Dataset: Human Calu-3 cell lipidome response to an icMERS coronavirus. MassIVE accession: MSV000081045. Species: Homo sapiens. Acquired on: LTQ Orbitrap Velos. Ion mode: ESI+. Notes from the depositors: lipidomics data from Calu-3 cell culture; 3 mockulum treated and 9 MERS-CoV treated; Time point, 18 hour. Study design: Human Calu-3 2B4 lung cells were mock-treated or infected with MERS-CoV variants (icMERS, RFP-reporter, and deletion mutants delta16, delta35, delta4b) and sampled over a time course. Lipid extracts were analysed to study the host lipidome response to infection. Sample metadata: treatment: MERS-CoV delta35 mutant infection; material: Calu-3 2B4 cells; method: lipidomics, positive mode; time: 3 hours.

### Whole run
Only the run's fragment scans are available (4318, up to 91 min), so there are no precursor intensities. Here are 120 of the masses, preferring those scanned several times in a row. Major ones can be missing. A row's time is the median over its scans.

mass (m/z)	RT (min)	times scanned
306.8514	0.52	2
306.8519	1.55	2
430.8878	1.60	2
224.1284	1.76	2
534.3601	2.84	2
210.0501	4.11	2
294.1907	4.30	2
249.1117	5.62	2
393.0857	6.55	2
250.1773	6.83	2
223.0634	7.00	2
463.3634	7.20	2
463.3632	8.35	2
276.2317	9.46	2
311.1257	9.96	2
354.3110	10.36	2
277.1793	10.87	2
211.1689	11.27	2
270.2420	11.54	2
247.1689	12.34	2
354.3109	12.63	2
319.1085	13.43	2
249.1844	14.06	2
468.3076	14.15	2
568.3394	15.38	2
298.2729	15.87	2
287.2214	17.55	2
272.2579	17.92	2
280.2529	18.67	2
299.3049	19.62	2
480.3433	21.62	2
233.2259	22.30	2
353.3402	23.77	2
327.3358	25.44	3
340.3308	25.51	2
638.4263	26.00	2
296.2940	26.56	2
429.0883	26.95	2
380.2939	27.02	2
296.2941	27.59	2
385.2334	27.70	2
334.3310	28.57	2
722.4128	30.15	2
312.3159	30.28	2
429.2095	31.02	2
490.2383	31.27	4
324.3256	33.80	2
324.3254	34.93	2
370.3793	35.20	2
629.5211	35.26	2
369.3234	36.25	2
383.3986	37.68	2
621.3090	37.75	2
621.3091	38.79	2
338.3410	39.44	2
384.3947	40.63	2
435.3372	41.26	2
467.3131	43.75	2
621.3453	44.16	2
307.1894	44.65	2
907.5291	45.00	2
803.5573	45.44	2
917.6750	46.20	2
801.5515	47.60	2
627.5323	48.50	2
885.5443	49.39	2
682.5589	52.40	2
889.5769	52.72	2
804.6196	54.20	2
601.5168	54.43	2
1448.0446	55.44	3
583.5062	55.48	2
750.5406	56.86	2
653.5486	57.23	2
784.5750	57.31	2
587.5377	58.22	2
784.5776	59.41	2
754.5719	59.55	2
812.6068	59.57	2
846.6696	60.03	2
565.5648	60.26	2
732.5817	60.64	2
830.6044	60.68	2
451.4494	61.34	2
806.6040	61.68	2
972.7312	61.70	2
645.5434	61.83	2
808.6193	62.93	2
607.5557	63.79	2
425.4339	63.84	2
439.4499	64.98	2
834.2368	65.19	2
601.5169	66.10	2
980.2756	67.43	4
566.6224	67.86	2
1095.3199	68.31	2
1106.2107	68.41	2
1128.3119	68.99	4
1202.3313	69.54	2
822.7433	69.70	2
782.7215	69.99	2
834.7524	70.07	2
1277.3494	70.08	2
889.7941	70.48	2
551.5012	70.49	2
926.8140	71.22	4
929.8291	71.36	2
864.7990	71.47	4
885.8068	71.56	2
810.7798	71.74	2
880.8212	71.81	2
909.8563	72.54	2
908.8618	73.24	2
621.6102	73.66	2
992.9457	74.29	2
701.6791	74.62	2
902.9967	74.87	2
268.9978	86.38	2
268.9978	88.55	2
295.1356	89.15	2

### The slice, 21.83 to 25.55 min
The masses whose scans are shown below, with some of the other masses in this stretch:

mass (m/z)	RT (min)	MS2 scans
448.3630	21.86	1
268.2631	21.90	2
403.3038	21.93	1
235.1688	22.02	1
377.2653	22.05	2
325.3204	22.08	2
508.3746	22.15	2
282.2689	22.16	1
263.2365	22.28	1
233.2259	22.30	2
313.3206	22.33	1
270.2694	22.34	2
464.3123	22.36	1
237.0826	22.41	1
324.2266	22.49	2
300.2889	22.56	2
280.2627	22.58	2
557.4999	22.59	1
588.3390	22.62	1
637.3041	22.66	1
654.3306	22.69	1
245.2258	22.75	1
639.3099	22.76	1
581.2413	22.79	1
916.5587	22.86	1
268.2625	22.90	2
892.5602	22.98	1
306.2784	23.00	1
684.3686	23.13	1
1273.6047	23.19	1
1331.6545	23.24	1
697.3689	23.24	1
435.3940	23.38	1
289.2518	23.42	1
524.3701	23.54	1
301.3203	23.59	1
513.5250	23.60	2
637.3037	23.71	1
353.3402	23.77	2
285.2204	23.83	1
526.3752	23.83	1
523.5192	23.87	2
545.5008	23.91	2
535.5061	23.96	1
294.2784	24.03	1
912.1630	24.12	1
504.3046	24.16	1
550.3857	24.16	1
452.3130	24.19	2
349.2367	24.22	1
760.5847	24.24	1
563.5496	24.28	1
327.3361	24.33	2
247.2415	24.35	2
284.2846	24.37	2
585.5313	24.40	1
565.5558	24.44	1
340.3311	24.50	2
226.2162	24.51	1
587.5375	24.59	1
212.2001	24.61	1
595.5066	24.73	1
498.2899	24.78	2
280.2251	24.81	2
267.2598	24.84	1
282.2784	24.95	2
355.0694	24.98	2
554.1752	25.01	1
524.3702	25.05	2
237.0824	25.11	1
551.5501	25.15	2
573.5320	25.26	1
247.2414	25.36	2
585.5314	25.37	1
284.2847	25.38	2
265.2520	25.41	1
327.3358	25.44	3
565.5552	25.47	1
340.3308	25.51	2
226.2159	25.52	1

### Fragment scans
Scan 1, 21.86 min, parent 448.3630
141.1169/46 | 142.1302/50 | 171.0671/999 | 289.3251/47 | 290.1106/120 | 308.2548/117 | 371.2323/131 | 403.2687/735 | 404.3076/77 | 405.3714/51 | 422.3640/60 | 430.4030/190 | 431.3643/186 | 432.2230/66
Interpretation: Best ion formula, uncertain: C24H50NO6+. A better scan would help confirm this.

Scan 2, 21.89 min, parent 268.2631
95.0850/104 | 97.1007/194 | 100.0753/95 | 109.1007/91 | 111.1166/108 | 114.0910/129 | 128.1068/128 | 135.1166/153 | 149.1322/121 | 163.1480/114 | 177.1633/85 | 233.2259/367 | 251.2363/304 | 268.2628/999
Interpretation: Likely the lipid FA 17:1 amide (C17H33NO, [M+H]+).
Peaks:
m/z 268.2628 precursor
m/z 251.2363 C17H31O+ (loss of NH3)
m/z 233.2259 C17H29+ (loss of H2O + NH3)
m/z 135.1166 C10H15+
m/z 128.1068 C7H14NO+
m/z 114.0910 C6H12NO+
m/z 111.1166 C8H15+
m/z 109.1007 C8H13+
m/z 100.0753 C5H10NO+
m/z 97.1007 C7H13+
m/z 95.0850 C7H11+

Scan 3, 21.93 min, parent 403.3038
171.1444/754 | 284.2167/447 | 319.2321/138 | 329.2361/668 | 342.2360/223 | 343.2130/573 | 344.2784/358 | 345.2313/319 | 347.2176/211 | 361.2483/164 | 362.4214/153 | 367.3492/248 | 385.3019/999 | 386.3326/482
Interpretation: Best ion formula, uncertain: C22H43O6+. A better scan would help confirm this. Much of the strong signal is not assigned to this ion.

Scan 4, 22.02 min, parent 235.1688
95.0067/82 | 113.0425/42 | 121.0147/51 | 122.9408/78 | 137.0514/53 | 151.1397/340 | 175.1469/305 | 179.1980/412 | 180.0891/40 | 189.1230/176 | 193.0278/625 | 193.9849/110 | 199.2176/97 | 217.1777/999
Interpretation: Best ion formula, uncertain: C15H23O2+. Much of the strong signal is not assigned to this ion.

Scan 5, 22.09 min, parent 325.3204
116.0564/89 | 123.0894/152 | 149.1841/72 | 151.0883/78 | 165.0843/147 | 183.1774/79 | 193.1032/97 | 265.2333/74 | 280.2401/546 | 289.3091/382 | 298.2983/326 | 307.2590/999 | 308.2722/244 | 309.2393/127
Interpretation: Best ion formula, uncertain: C20H41N2O+. A better scan would help confirm this. Much of the strong signal is not assigned to this ion.

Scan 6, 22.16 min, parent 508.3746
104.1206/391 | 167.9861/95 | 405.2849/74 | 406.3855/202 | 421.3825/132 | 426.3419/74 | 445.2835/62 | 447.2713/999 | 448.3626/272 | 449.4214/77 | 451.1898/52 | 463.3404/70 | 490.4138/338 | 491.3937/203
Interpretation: Best ion formula, uncertain: C26H55NO6P+.

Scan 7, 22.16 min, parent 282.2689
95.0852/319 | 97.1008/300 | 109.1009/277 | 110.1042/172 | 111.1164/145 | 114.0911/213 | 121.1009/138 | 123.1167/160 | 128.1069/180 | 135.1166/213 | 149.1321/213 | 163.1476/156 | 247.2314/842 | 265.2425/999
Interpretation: Precursor loses NH3 to 265.2425, H2O + NH3 to 247.2314.

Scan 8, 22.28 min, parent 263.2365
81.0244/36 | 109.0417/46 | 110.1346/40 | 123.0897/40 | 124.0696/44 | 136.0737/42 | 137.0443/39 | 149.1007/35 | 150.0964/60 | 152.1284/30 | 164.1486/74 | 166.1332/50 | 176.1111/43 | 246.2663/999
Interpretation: The ion is C18H31O+. A better scan would help confirm this. Much of the strong signal is not assigned to this ion.

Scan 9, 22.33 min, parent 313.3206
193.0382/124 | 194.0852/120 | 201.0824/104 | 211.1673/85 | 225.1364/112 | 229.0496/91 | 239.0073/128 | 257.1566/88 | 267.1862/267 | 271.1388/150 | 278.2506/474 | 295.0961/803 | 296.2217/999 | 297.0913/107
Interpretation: The ion is C19H41N2O+. A better scan would help confirm this. Much of the strong signal is not assigned to this ion.

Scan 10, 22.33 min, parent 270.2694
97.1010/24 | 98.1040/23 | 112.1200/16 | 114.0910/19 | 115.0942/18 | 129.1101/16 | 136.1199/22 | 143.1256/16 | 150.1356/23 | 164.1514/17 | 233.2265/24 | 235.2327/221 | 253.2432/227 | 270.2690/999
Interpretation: Precursor loses NH3 to 253.2432, H2O + NH3 to 235.2327.

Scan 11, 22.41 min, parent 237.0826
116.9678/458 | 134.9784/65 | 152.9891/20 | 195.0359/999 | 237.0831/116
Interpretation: Likely inorganic or metal-containing ion.

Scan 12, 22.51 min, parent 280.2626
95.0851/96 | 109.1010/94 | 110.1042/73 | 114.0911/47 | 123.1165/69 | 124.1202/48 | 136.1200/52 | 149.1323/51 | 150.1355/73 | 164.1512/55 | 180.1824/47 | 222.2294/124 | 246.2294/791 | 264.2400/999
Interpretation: The ion is C18H34NO+. A better scan would help confirm this. Much of the strong signal is not assigned to this ion.

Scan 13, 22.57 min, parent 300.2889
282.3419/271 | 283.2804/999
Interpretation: The ion is C18H38NO2+. Much of the strong signal is not assigned to this ion.

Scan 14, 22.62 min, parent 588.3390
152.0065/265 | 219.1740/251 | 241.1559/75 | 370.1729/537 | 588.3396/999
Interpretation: [M+Na]+ of C33H47N3O5, probably CC(C)(C)c1cc(Cn2c(=O)[nH]c(=O)n(Cc3cc(C(C)(C)C)c(O)c(C(C)(C)C)c3)c2=O)cc(C(C)(C)C)c1O.
Possible structures for C33H47N3O5 [M+Na]+ (probability):
CC(C)(C)c1cc(Cn2c(=O)[nH]c(=O)n(Cc3cc(C(C)(C)C)c(O)c(C(C)(C)C)c3)c2=O)cc(C(C)(C)C)c1O 0.75
none of these 0.25
Peaks:
m/z 588.3396 precursor
m/z 370.1729 C18H25N3NaO4+
m/z 241.1559 C15H22NaO+
m/z 219.1740 C15H23O+
m/z 152.0065 C3H3N3NaO3+

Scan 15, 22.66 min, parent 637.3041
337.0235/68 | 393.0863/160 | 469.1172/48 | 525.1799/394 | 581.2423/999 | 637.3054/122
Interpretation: Best ion formula, uncertain: C33H51O8P2+. Another ion of the same compound would help confirm this.
Peaks:
m/z 637.3054 precursor
m/z 581.2423 C29H43O8P2+ (loss of C4H8)
m/z 525.1799 C25H35O8P2+
m/z 469.1172 C21H27O8P2+
m/z 393.0863 C15H23O8P2+
m/z 337.0235 C11H15O8P2+

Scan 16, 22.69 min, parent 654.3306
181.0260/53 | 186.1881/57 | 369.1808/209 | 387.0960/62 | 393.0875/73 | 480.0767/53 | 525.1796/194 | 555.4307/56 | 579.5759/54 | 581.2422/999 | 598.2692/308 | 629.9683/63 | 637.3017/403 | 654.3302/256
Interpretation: Best ion formula, uncertain: C33H54NO8P2+.
Peaks:
m/z 654.3302 precursor
m/z 637.3017 C33H51O8P2+ (loss of NH3)
m/z 598.2692 C29H46NO8P2+ (loss of C4H8)
m/z 581.2422 C29H43O8P2+ (loss of C4H11N)
m/z 525.1796 C25H35O8P2+
m/z 369.1808 C19H30O5P+
m/z 181.0260 C5H10O5P+

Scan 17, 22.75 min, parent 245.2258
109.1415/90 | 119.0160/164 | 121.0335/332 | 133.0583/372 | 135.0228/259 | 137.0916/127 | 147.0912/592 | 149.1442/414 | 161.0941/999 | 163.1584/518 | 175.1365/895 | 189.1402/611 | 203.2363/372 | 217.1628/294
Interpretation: The ion is C18H29+. A better scan would help confirm this. Much of the strong signal is not assigned to this ion.

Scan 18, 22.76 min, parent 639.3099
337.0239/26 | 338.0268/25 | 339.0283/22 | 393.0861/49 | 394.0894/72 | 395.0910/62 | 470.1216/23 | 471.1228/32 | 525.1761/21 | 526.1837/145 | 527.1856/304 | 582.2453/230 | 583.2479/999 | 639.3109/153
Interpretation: Precursor loses C4H8 to 583.2479. Tentative formulas, best first: C31H47N2O12+, score 0.10.

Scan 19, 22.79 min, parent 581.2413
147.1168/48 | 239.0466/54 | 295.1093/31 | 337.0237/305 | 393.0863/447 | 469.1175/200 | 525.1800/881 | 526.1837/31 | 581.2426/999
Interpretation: Precursor loses C4H8 to 525.1800. By mass alone: 147.1168 C11H15+.

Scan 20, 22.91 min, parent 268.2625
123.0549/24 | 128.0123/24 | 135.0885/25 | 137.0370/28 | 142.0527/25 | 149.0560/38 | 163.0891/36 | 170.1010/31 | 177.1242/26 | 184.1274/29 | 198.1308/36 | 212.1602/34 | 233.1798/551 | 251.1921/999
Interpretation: The ion is C17H34NO+. A better scan would help confirm this. Much of the strong signal is not assigned to this ion.

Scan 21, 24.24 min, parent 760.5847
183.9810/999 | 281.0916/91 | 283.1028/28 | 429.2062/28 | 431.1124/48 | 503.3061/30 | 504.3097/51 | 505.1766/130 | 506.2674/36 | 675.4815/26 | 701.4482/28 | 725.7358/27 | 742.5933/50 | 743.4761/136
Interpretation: Best ion formula, uncertain: C42H83NO8P+. A better scan would help confirm this.

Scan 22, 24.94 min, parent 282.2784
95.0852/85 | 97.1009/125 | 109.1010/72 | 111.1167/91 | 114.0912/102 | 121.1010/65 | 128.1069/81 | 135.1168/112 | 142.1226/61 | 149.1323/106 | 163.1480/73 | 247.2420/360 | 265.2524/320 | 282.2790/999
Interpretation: Tentatively the lipid FA 18:1 amide (C18H35NO, [M+H]+).
Peaks:
m/z 282.2790 precursor
m/z 265.2524 C18H33O+ (loss of NH3)
m/z 247.2420 C18H31+ (loss of H2O + NH3)
m/z 149.1323 C11H17+
m/z 142.1226 C8H16NO+
m/z 135.1168 C10H15+
m/z 128.1069 C7H14NO+
m/z 121.1010 C9H13+
m/z 114.0912 C6H12NO+
m/z 111.1167 C8H15+
m/z 109.1010 C8H13+
m/z 97.1009 C7H13+
m/z 95.0852 C7H11+

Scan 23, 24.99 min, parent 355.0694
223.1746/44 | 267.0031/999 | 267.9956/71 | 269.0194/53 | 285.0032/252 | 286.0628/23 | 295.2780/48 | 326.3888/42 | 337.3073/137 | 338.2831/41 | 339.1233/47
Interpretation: Likely siloxane background ion. A better scan would help confirm this.

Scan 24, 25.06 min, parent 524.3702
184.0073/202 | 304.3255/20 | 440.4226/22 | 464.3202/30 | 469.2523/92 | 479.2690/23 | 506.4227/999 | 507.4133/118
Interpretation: The ion is C26H55NO7P+. A better scan would help confirm this. Much of the strong signal is not assigned to this ion.

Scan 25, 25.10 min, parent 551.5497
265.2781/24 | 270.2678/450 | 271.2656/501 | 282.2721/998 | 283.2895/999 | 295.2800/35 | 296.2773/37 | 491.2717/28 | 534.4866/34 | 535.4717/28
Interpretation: The ion is C35H71N2O2+. A better scan would help confirm this.

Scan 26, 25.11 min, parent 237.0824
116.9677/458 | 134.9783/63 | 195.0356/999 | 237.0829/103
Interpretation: Likely inorganic or metal-containing ion.

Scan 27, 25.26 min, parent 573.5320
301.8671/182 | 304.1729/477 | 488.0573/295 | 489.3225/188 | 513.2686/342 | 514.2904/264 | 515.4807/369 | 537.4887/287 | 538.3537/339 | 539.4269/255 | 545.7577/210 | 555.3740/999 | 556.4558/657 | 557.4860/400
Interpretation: The ion is C35H70N2NaO2+. Another ion of the same compound would help confirm this.

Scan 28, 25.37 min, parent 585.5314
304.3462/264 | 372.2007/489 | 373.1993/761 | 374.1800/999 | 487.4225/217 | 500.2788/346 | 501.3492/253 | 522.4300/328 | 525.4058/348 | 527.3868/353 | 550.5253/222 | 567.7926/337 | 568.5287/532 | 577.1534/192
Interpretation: The ion is C36H70N2NaO2+. Another ion of the same compound would help confirm this. Much of the strong signal is not assigned to this ion.

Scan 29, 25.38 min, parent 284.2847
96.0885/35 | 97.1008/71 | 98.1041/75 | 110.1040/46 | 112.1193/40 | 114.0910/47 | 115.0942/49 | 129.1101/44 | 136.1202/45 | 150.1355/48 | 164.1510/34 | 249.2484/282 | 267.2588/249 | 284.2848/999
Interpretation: Precursor loses NH3 to 267.2588, H2O + NH3 to 249.2484.

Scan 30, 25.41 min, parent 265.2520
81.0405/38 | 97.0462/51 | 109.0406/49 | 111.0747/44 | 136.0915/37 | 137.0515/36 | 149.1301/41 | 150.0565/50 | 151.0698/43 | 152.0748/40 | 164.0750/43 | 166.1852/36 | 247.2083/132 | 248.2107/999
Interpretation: The ion is C18H33O+. A better scan would help confirm this. Much of the strong signal is not assigned to this ion.

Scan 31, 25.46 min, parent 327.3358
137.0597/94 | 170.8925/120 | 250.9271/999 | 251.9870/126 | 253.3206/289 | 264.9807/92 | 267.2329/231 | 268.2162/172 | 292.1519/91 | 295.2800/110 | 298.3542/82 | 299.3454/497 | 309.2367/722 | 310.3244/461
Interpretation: The ion is C20H43N2O+. A better scan would help confirm this.

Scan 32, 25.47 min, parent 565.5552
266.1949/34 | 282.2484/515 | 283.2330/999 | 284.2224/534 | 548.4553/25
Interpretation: Best ion formula, uncertain: C36H71N2O2+. What was isolated is the M+2 isotope of that ion.

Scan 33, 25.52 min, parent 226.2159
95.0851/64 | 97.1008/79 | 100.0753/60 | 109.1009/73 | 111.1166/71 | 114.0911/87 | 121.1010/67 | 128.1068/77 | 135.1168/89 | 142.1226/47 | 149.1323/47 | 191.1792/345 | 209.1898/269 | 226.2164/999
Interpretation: The ion is C14H28NO+.
Peaks:
m/z 226.2164 precursor
m/z 209.1898 C14H25O+ (loss of NH3)
m/z 191.1792 C14H23+ (loss of H2O + NH3)
m/z 149.1323 C11H17+
m/z 142.1226 C8H16NO+ (loss of C6H12)
m/z 128.1068 C7H14NO+ (loss of C7H14)
m/z 121.1010 C9H13+
m/z 114.0911 C6H12NO+
m/z 111.1166 C8H15+
m/z 109.1009 C8H13+
m/z 100.0753 C5H10NO+
m/z 97.1008 C7H13+
m/z 95.0851 C7H11+

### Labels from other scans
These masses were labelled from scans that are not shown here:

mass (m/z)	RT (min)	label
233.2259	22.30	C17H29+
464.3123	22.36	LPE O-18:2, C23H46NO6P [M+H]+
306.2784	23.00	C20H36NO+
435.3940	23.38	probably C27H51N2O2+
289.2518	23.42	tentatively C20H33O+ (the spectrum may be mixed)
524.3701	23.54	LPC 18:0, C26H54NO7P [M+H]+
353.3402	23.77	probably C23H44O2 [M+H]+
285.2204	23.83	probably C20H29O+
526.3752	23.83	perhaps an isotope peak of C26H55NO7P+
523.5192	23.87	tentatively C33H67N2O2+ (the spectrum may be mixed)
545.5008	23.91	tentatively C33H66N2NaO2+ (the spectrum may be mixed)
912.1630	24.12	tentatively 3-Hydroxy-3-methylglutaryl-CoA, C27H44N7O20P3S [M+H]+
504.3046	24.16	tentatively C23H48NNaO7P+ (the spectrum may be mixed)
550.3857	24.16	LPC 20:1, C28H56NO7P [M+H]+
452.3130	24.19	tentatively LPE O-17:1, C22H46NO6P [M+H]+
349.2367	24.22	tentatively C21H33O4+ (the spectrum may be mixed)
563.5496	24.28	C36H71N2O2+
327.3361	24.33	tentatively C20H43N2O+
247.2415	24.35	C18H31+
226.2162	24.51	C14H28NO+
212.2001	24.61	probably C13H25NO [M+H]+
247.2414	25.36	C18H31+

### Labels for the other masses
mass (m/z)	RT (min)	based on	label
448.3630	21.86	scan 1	tentatively C24H50NO6+
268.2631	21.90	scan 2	likely FA 17:1 amide, C17H33NO [M+H]+, usually a lab contaminant
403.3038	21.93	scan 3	tentatively C22H43O6+ (the spectrum may be mixed)
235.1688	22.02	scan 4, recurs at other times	tentatively C15H23O2+ (the spectrum may be mixed) (perhaps background, or a peak's tail)
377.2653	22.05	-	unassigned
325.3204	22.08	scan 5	tentatively C20H41N2O+ (the spectrum may be mixed)
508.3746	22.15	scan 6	tentatively C26H55NO6P+
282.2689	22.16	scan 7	unassigned
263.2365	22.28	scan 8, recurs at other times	probably C18H31O+ (the spectrum may be mixed) (perhaps background, or a peak's tail)
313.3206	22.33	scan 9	probably C19H41N2O+ (the spectrum may be mixed)
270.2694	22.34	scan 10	unassigned
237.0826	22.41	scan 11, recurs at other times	probably an inorganic or metal-containing ion (perhaps background, or a peak's tail)
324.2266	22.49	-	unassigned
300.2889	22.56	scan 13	probably C18H38NO2+ (the spectrum may be mixed)
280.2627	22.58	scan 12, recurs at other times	probably C18H34NO+ (the spectrum may be mixed) (perhaps background, or a peak's tail)
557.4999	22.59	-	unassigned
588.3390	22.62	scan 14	likely CC(C)(C)c1cc(Cn2c(=O)[nH]c(=O)n(Cc3cc(C(C)(C)C)c(O)c(C(C)(C)C)c3)c2=O)cc(C(C)(C)C)c1O, C33H47N3O5 [M+Na]+, usually a lab contaminant
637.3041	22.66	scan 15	tentatively C33H51O8P2+
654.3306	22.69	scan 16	tentatively C33H54NO8P2+
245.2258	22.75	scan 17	probably C18H29+ (the spectrum may be mixed)
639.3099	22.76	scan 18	unassigned
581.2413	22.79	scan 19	unassigned
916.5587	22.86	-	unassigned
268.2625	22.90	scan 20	probably C17H34NO+ (the spectrum may be mixed)
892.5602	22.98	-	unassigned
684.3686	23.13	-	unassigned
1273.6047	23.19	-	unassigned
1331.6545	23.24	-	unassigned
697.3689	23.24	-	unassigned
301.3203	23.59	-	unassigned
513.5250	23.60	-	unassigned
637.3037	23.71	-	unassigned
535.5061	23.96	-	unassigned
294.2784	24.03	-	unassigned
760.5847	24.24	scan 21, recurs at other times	tentatively C42H83NO8P+ (perhaps background, or a peak's tail)
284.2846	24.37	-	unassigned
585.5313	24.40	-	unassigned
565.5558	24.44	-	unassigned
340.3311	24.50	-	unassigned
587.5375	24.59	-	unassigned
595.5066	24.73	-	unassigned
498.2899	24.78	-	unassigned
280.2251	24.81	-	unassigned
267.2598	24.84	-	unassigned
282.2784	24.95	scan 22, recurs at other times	tentatively FA 18:1 amide, C18H35NO [M+H]+, usually a lab contaminant (perhaps background, or a peak's tail)
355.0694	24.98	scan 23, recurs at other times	probably a siloxane background ion (perhaps background, or a peak's tail)
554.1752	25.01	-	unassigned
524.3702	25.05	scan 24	probably C26H55NO7P+ (the spectrum may be mixed)
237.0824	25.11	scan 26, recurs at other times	probably an inorganic or metal-containing ion (perhaps background, or a peak's tail)
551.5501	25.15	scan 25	probably C35H71N2O2+
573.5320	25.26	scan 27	probably C35H70N2NaO2+
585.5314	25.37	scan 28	probably C36H70N2NaO2+ (the spectrum may be mixed)
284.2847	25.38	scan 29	unassigned
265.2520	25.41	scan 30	probably C18H33O+ (the spectrum may be mixed)
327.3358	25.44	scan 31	probably C20H43N2O+
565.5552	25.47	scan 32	perhaps an isotope peak of C36H71N2O2+
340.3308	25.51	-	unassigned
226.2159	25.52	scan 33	C14H28NO+